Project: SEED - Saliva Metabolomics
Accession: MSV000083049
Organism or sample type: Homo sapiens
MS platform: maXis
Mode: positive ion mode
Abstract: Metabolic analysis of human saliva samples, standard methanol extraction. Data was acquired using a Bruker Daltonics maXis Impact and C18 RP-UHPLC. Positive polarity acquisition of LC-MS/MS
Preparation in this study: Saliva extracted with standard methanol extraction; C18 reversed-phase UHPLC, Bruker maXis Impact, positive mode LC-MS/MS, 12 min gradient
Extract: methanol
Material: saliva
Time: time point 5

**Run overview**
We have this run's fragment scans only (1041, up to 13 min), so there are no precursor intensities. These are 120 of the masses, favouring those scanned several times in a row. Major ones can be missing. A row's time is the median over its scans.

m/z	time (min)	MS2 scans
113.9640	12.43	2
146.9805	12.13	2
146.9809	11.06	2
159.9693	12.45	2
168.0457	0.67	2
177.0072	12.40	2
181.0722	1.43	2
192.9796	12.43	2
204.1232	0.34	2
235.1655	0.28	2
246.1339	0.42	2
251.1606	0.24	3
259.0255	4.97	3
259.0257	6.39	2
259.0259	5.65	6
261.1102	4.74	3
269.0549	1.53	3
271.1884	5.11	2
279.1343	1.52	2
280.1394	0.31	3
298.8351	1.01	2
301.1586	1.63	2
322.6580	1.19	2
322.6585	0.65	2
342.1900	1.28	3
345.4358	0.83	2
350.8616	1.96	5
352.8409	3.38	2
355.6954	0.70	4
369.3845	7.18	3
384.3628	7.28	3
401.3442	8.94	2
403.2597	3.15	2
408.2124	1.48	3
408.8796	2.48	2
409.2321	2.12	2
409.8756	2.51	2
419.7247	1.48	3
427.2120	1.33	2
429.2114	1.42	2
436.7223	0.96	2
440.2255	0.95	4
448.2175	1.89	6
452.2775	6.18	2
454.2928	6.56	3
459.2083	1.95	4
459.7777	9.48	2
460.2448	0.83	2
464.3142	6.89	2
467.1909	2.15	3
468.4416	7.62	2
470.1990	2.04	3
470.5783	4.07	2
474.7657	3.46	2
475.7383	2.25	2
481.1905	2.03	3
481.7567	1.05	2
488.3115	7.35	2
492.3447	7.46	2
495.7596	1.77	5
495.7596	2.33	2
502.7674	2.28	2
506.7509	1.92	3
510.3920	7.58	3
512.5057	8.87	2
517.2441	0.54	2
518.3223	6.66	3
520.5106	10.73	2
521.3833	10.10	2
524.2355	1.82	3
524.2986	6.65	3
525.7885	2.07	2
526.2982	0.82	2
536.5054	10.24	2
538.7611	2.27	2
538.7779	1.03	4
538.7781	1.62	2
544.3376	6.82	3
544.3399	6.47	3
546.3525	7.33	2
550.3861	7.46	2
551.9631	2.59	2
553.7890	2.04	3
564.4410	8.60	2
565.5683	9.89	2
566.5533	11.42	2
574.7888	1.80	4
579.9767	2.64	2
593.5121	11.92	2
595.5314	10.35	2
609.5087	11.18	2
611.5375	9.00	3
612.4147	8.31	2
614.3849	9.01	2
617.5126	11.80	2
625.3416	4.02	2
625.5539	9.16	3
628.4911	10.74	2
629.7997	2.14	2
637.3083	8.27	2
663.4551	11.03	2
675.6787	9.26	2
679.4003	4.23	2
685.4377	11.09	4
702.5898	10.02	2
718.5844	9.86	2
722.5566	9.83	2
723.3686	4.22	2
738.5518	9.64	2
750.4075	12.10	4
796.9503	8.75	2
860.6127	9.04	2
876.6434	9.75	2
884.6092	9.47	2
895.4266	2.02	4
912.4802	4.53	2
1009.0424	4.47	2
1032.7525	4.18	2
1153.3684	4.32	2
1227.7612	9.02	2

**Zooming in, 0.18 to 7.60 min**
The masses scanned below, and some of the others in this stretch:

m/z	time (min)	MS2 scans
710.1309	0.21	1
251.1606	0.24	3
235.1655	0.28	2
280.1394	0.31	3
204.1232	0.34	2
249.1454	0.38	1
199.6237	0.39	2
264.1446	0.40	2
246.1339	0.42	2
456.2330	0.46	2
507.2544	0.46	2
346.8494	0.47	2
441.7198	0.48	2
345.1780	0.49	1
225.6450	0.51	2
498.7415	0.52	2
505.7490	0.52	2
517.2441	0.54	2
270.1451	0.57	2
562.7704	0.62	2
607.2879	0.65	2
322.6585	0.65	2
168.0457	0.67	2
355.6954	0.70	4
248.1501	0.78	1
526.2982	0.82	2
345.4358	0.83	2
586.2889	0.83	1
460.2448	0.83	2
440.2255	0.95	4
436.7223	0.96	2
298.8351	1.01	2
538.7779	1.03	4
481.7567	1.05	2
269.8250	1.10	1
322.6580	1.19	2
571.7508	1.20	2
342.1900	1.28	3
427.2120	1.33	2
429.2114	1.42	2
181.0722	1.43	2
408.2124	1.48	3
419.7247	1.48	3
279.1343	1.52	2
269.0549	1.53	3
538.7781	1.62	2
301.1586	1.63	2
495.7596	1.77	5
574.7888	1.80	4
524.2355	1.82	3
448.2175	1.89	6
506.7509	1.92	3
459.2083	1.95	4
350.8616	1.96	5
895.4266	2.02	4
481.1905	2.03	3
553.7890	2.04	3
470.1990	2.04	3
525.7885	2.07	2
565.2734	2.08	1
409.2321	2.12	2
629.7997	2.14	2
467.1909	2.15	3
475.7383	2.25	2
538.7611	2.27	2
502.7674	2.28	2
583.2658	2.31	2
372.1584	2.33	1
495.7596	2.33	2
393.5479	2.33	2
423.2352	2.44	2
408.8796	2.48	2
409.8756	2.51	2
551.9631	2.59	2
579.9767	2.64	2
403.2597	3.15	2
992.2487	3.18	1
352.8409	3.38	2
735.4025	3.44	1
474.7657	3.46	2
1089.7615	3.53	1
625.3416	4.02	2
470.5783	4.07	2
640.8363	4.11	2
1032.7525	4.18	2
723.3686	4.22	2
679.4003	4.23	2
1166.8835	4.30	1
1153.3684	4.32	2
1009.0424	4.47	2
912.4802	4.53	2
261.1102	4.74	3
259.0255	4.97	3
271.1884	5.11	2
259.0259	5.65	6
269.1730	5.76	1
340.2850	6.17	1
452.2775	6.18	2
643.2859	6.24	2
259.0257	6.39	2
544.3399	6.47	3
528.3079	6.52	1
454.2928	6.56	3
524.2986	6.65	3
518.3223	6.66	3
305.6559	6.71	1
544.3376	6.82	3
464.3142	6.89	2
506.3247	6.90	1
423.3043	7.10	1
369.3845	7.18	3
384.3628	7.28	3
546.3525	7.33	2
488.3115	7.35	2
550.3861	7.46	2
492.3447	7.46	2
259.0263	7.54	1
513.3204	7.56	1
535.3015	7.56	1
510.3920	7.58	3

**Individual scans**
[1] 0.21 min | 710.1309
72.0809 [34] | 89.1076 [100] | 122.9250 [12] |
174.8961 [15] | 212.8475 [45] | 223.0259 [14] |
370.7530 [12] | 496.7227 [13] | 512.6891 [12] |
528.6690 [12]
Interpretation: By mass alone: 89.1076 C4H13N2+, 72.0809 C4H10N+. No formula scored well. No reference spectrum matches.

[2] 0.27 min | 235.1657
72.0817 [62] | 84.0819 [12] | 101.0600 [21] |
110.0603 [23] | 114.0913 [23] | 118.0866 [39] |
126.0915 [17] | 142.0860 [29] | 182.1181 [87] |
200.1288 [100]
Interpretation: Ion C10H23N2O4+, likely [M+H]+ of C10H22N2O4; structure open.
Fragment ions:
  200.1288: C10H18NO3+ loss of H2O + NH3
  182.1181: C10H16NO2+ loss of 2 H2O + NH3
  142.0860: C7H12NO2+
  126.0915: C7H12NO+
  118.0866: C5H12NO2+ loss of C5H11NO2
  114.0913: C6H12NO+ loss of C4H11NO3
  110.0603: C6H8NO+
  101.0600: C5H9O2+ loss of C5H14N2O2
  84.0819: C5H10N+ loss of C5H13NO4
  72.0817: C4H10N+ loss of C6H13NO4
Ranked candidates for C10H22N2O4 [M+H]+:
  CC1OC(O)C(NCCCCN)C(O)C1O (in silico) (0.08)
  CC(O)C(O)C(O)C(C=O)NCCCCN (in silico) (0.03)
  none of these (0.89)

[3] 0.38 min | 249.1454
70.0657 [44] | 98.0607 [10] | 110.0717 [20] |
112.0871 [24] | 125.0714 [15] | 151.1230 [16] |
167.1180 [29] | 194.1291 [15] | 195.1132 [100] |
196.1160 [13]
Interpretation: Losses from the precursor: 3 H2O to 195.1132. By mass alone: 112.0871 C5H10N3+, 110.0717 C5H8N3+, 98.0607 C5H8NO+, 70.0657 C4H8N+. Formula candidates: C10H21N2O5+, score 0.09. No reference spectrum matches.

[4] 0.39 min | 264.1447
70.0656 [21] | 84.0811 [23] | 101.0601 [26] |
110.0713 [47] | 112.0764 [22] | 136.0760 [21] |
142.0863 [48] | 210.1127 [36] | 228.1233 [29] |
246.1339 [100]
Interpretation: Best ion formula, uncertain: C11H22NO6+.
Fragment ions:
  246.1339: C11H20NO5+ loss of H2O
  228.1233: C11H18NO4+ loss of 2 H2O
  210.1127: C11H16NO3+ loss of 3 H2O
  142.0863: C7H12NO2+ loss of C4H10O4
  136.0760: C8H10NO+
  112.0764: C6H10NO+ loss of C5H12O5
  101.0601: C5H9O2+ loss of C6H13NO4
  84.0811: C5H10N+ loss of C6H12O6
  70.0656: C4H8N+ loss of C7H14O6

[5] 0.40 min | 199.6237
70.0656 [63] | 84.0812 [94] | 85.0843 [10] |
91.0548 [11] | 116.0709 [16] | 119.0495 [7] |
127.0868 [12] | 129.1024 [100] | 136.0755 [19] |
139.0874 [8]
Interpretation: No formula scored well. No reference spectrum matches.

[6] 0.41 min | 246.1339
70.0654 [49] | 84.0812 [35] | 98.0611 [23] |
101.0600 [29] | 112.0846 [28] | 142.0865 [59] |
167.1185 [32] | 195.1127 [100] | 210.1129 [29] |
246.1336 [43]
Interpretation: The ion is C11H20NO5+. This scan alone may not settle the call.
Fragment ions:
  246.1336: C11H20NO5+ precursor
  210.1129: C11H16NO3+ loss of 2 H2O
  142.0865: C7H12NO2+ loss of C4H8O3
  101.0600: C5H9O2+ loss of C6H11NO3
  98.0611: C5H8NO+ loss of C6H12O4
  84.0812: C5H10N+ loss of C6H10O5
  70.0654: C4H8N+ loss of C7H12O5

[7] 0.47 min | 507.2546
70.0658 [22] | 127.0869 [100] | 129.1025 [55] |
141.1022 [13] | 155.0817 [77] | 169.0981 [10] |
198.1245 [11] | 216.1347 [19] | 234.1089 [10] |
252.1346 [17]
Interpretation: By mass alone: 155.0817 C7H11N2O2+, 129.1025 C6H13N2O+, 127.0869 C6H11N2O+, 70.0658 C4H8N+. No formula scored well. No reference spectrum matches.

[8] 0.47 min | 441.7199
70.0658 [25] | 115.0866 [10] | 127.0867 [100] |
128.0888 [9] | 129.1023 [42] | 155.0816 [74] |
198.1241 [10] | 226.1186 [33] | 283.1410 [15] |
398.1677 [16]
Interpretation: By mass alone: 115.0866 C5H11N2O+, 70.0658 C4H8N+. No formula scored well. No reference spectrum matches.

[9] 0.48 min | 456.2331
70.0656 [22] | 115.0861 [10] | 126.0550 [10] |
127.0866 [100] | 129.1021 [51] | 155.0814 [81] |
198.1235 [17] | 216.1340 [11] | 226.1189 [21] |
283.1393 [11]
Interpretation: By mass alone: 115.0861 C5H11N2O+, 70.0656 C4H8N+. No formula scored well. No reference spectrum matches.

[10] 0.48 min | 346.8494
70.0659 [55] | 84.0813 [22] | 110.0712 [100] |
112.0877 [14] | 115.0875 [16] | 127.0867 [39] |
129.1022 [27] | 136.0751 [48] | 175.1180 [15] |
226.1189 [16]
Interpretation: By mass alone: 115.0875 C5H11N2O+, 110.0712 C5H8N3+, 84.0813 C5H10N+, 70.0659 C4H8N+. No formula scored well. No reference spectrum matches.

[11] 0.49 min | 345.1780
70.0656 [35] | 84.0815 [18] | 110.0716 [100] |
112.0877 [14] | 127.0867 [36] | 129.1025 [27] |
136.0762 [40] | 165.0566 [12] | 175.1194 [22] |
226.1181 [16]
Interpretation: By mass alone: 136.0762 C8H10NO+, 129.1025 C6H13N2O+, 127.0867 C6H11N2O+, 110.0716 C5H8N3+, 84.0815 C5H10N+, 70.0656 C4H8N+. No formula scored well. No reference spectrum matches.

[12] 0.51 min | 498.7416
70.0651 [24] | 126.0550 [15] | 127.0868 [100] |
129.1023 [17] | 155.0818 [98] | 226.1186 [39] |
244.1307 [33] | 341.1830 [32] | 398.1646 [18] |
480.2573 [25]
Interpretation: By mass alone: 155.0818 C7H11N2O2+, 127.0868 C6H11N2O+, 70.0651 C4H8N+. No formula scored well. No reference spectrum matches.

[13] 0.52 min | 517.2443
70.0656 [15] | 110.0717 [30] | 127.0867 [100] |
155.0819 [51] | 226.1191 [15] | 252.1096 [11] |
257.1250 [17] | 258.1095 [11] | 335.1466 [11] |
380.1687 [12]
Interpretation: By mass alone: 155.0819 C7H11N2O2+, 110.0717 C5H8N3+, 70.0656 C4H8N+. No formula scored well. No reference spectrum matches.

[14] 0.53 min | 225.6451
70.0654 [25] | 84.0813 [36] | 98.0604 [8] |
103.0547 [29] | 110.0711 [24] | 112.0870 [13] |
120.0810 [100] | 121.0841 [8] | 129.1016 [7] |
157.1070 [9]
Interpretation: No formula scored well. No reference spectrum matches.

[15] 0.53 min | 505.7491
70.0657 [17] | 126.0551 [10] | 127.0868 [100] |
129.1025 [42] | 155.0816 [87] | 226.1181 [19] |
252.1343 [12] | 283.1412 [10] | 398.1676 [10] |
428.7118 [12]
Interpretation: By mass alone: 129.1025 C6H13N2O+, 127.0868 C6H11N2O+, 126.0551 C6H8NO2+, 70.0657 C4H8N+. No formula scored well. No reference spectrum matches.

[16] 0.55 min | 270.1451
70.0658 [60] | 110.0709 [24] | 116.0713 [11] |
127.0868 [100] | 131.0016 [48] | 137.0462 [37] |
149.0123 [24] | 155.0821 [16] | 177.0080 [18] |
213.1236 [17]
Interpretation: [M+H]+ of C12H19N3O4; probably Gly-Pro-Pro, NCC(=O)N1CCCC1C(=O)N1CCCC1C(=O)O or a near isomer.
Fragment ions:
  213.1236: C10H17N2O3+ loss of C2H3NO
  155.0821: C7H11N2O2+ loss of C5H9NO2
  127.0868: C6H11N2O+ loss of C6H9NO3
  116.0713: C5H10NO2+ loss of C7H10N2O2
  110.0709: C5H8N3+ loss of C7H12O4
  70.0658: C4H8N+

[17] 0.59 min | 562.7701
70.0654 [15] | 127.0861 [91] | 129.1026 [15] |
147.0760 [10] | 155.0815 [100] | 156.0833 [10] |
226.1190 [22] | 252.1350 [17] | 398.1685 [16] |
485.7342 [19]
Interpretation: By mass alone: 147.0760 C5H11N2O3+, 129.1026 C6H13N2O+, 70.0654 C4H8N+. No formula scored well. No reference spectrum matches.

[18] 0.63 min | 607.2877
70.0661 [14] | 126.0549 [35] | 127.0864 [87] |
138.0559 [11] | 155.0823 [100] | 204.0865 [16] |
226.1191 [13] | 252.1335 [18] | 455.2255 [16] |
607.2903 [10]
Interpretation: By mass alone: 155.0823 C7H11N2O2+, 138.0559 C7H8NO2+, 70.0661 C4H8N+. No formula scored well. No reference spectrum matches.

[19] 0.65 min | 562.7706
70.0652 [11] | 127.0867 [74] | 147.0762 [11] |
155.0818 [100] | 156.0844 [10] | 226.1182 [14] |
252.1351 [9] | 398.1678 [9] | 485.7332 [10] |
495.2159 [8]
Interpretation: By mass alone: 155.0818 C7H11N2O2+, 147.0762 C5H11N2O3+, 70.0652 C4H8N+. No formula scored well. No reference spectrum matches.

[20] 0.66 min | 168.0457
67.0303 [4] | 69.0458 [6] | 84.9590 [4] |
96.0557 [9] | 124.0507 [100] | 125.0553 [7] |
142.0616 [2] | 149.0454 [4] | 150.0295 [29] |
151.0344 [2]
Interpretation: By mass alone: 96.0557 C4H6N3+. No formula scored well. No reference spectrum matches.

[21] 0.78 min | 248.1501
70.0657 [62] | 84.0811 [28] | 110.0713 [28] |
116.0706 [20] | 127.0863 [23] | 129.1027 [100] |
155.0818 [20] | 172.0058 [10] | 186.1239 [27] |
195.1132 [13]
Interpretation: By mass alone: 129.1027 C6H13N2O+, 116.0706 C5H10NO2+, 110.0713 C5H8N3+, 84.0811 C5H10N+, 70.0657 C4H8N+. No formula scored well. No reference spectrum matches.

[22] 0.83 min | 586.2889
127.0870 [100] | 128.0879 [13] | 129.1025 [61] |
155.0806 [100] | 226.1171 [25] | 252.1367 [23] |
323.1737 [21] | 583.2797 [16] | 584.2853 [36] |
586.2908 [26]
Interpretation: By mass alone: 129.1025 C6H13N2O+, 127.0870 C6H11N2O+. No formula scored well. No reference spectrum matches.

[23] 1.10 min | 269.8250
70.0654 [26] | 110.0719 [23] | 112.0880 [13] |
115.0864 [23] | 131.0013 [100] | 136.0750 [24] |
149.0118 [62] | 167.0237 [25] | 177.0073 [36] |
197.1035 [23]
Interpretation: No formula scored well. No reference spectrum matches.

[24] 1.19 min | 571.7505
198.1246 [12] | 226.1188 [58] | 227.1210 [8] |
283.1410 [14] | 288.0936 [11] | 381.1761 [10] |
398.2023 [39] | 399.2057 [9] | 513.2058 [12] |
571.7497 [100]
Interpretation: No formula scored well. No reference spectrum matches.

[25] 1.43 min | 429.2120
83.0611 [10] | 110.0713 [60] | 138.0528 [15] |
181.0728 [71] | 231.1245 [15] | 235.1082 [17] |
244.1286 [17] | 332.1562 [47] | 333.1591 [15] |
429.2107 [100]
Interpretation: Ion C20H30N4NaO5+, likely [M+Na]+ of C20H30N4O5; structure open. This scan alone may not settle the call.
Fragment ions:
  429.2107: C20H30N4NaO5+ precursor
  235.1082: C12H15N2O3+ loss of C8H15N2NaO2
  231.1245: C12H15N4O+ loss of C8H15NaO4
  181.0728: C7H9N4O2+
  138.0528: C5H9NNaO2+
  110.0713: C5H8N3+
  83.0611: C4H7N2+
Ranked candidates for C20H30N4O5 [M+Na]+:
  O=C(O)C1CCCN1C(=O)C1CCCN1C(=O)C1CCCN1C(=O)C1CCCN1 (in silico) (0.18)
  O=C(OC(=O)C1CCCN1C(=O)C1CCCN1)C1CCCN1C(=O)C1CCCN1 (0.09)
  none of these (0.73)

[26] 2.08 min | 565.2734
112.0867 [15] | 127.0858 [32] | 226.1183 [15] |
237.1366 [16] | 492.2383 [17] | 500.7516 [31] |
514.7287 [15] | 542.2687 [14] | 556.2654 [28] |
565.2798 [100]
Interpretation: By mass alone: 112.0867 C5H10N3+. No formula scored well. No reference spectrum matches.

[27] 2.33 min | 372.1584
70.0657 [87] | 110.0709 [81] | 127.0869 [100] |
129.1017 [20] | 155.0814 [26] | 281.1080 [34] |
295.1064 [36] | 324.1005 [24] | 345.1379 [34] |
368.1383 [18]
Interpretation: By mass alone: 127.0869 C6H11N2O+, 110.0709 C5H8N3+, 70.0657 C4H8N+. No formula scored well. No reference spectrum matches.

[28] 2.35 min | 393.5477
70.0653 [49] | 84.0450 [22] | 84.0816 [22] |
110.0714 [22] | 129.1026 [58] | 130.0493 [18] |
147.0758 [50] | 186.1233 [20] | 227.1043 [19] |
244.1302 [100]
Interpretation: By mass alone: 129.1026 C6H13N2O+, 110.0714 C5H8N3+, 84.0816 C5H10N+, 84.0450 C4H6NO+, 70.0653 C4H8N+. No formula scored well. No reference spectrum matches.

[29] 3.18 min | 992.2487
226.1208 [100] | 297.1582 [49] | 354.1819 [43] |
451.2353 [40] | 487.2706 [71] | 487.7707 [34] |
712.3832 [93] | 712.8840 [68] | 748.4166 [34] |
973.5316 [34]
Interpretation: No formula scored well. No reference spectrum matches.

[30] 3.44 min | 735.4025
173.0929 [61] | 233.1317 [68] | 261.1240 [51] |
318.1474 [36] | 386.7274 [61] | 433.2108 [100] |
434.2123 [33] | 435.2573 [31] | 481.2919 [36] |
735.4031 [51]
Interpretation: No formula scored well. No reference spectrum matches.

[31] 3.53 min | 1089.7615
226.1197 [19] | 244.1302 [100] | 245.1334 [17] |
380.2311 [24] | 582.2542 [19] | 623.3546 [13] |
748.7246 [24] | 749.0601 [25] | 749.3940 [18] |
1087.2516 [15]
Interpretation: No formula scored well. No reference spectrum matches.

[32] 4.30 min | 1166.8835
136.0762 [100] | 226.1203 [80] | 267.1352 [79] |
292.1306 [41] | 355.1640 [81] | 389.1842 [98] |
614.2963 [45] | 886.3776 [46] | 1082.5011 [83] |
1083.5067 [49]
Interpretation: By mass alone: 136.0762 C8H10NO+. No formula scored well. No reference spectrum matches.

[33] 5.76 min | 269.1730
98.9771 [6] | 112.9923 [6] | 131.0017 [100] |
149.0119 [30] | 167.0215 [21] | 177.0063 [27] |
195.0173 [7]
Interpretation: Best ion formula, uncertain: C13H26NaO4+. Some main peaks are unassigned, so the spectrum may be mixed.

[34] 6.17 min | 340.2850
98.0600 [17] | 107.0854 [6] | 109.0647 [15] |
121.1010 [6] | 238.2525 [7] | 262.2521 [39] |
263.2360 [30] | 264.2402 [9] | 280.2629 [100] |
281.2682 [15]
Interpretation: By mass alone: 121.1010 C9H13+, 107.0854 C8H11+. No formula scored well. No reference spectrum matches.

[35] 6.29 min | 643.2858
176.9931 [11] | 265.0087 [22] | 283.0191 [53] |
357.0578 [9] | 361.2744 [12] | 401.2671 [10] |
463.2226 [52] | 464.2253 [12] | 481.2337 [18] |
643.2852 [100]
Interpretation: A weak lead: LPI 20:4, C29H49O12P, [M+Na]+.
Fragment ions:
  643.2852: C29H49NaO12P+ precursor
  481.2337: C23H39NaO7P+ loss of C6H10O5
  463.2226: C23H37NaO6P+ loss of C6H12O6
  361.2744: C23H37O3+
  283.0191: C6H13NaO9P+
  265.0087: C6H11NaO8P+
  176.9931: C3H7NaO5P+

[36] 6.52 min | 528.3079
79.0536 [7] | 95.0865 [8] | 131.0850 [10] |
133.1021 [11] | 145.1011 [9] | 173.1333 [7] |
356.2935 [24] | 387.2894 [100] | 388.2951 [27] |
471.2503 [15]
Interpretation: Fragments are those of a lysophosphatidylethanolamine. Mass fits LPE 22:5, C27H46NO7P, as [M+H]+. Double-bond position and branching are not determined.
Fragment ions:
  471.2503: C24H40O7P+ loss of C3H7N
  387.2894: C25H39O3+ loss of C2H8NO4P
  173.1333: C13H17+
  145.1011: C11H13+
  133.1021: C10H13+
  131.0850: C10H11+
  95.0865: C7H11+
  79.0536: C6H7+

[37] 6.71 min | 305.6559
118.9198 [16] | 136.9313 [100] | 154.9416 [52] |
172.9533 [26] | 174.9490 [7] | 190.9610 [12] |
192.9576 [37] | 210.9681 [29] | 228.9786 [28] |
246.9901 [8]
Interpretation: Reads as inorganic or metal-containing ion.

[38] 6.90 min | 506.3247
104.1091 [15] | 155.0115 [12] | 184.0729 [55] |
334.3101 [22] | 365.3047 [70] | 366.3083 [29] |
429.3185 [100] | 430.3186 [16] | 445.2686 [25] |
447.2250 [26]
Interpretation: The ion is C25H49NO7P+.

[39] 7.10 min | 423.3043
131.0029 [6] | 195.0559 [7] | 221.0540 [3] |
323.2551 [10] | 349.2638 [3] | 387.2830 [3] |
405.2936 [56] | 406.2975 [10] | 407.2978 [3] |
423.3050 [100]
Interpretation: Losses from the precursor: H2O to 405.2936. Formula candidates: C24H43N2O2S+, score 0.28. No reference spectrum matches.

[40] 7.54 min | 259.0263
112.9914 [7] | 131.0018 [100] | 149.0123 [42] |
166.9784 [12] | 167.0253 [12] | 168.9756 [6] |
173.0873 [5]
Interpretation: Reads as metal adduct ion.

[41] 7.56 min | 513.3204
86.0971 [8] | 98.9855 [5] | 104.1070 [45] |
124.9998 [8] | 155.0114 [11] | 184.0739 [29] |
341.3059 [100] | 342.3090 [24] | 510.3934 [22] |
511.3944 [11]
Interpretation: Likely the lipid LPG 18:0 (C24H49O9P, [M+H]+).
Fragment ions:
  341.3059: C21H41O3+ loss of C3H9O6P
  155.0114: C3H8O5P+
  124.9998: C2H6O4P+

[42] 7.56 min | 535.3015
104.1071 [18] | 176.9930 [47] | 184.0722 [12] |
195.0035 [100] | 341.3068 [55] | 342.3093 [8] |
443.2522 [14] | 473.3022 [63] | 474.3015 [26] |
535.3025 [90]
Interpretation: Appears at about the same time as scan 41, and the two masses fit one molecule, C24H49O9P, as [M+H]+ there and [M+Na]+ here. Likely the lipid LPG 18:0 (C24H49O9P, [M+Na]+).
Fragment ions:
  535.3025: C24H49NaO9P+ precursor
  473.3022: C23H47NaO6P+ loss of CH2O3
  341.3068: C21H41O3+ loss of C3H8NaO6P
  195.0035: C3H9NaO6P+
  176.9930: C3H7NaO5P+

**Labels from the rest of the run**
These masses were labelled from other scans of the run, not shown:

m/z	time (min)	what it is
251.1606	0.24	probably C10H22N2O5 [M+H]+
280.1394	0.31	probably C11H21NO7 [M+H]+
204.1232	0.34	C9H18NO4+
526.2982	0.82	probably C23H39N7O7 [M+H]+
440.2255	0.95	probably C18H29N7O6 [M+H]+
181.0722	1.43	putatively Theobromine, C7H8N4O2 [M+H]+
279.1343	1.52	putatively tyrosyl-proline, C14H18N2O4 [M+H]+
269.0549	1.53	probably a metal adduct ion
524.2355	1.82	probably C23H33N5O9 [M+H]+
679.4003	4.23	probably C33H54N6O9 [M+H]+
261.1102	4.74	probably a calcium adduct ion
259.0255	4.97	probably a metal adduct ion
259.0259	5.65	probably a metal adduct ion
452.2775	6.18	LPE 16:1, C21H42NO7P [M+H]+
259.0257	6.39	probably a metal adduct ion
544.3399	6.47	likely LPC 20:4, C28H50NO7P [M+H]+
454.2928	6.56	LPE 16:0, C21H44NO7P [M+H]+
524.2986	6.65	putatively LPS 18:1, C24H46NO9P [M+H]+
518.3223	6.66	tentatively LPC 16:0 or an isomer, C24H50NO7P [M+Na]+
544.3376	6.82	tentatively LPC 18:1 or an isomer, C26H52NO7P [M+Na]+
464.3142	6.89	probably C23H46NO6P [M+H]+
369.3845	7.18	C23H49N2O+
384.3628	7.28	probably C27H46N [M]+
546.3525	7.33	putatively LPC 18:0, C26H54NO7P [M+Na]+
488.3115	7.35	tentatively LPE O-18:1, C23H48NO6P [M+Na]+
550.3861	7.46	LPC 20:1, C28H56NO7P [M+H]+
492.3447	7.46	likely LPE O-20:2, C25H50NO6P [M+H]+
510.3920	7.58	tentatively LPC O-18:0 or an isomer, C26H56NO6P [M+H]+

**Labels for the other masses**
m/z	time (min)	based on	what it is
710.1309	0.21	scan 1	unknown
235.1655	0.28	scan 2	probably C10H22N2O4 [M+H]+
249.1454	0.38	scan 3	unknown
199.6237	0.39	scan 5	unknown
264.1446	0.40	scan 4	tentatively C11H22NO6+
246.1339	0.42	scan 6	probably C11H20NO5+
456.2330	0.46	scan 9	unknown
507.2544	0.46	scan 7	unknown
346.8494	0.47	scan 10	unknown
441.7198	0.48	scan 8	unknown
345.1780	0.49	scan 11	unknown
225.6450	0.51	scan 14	unknown
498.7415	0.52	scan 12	unknown
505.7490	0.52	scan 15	unknown
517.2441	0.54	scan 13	unknown
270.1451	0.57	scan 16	likely Gly-Pro-Pro or an isomer, C12H19N3O4 [M+H]+
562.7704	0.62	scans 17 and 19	unknown
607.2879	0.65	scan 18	unknown
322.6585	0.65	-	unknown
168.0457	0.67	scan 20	unknown
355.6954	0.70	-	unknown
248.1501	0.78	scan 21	unknown
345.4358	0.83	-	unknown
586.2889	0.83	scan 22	unknown
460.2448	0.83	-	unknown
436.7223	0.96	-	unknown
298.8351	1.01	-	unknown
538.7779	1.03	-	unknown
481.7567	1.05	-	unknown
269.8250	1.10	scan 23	unknown
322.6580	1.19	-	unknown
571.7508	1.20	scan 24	unknown
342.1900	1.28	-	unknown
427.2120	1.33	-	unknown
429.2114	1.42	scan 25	probably C20H30N4O5 [M+Na]+
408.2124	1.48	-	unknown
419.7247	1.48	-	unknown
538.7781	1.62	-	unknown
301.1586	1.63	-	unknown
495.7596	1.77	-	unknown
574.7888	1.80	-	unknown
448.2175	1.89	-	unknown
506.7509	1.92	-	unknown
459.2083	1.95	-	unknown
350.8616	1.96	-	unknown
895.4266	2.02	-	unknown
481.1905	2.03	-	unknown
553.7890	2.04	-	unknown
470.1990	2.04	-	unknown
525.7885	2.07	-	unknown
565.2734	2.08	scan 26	unknown
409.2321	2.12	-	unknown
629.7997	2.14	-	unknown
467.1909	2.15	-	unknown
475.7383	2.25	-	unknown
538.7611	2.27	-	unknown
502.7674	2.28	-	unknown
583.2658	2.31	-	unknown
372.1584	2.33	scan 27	unknown
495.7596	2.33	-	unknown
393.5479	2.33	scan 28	unknown
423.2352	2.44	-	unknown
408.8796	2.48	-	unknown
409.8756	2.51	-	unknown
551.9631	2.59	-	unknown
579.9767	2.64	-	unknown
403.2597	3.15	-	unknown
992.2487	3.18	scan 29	unknown
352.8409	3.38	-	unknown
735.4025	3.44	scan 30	unknown
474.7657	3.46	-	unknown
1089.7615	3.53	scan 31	unknown
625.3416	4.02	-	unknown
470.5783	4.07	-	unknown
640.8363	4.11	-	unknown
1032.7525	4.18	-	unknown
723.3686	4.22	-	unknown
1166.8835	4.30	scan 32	unknown
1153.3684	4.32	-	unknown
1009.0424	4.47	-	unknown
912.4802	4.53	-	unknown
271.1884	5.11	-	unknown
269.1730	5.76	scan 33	tentatively C13H26NaO4+ (the spectrum may be mixed)
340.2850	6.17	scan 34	unknown
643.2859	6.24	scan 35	tentatively LPI 20:4, C29H49O12P [M+Na]+
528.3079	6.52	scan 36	LPE 22:5, C27H46NO7P [M+H]+
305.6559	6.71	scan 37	probably an inorganic or metal-containing ion
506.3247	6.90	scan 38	probably C25H49NO7P+
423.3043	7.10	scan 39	unknown
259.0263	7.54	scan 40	probably a metal adduct ion
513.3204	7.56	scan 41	likely LPG 18:0, C24H49O9P [M+H]+
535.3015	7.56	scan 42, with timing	probably [M+Na]+ of the molecule that gives 513.3204 (likely LPG 18:0)

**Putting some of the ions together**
- At 7.56 min, 2 masses probably come from one molecule, likely LPG 18:0 (C24H49O9P): 513.3204 [M+H]+ and 535.3015 [M+Na]+.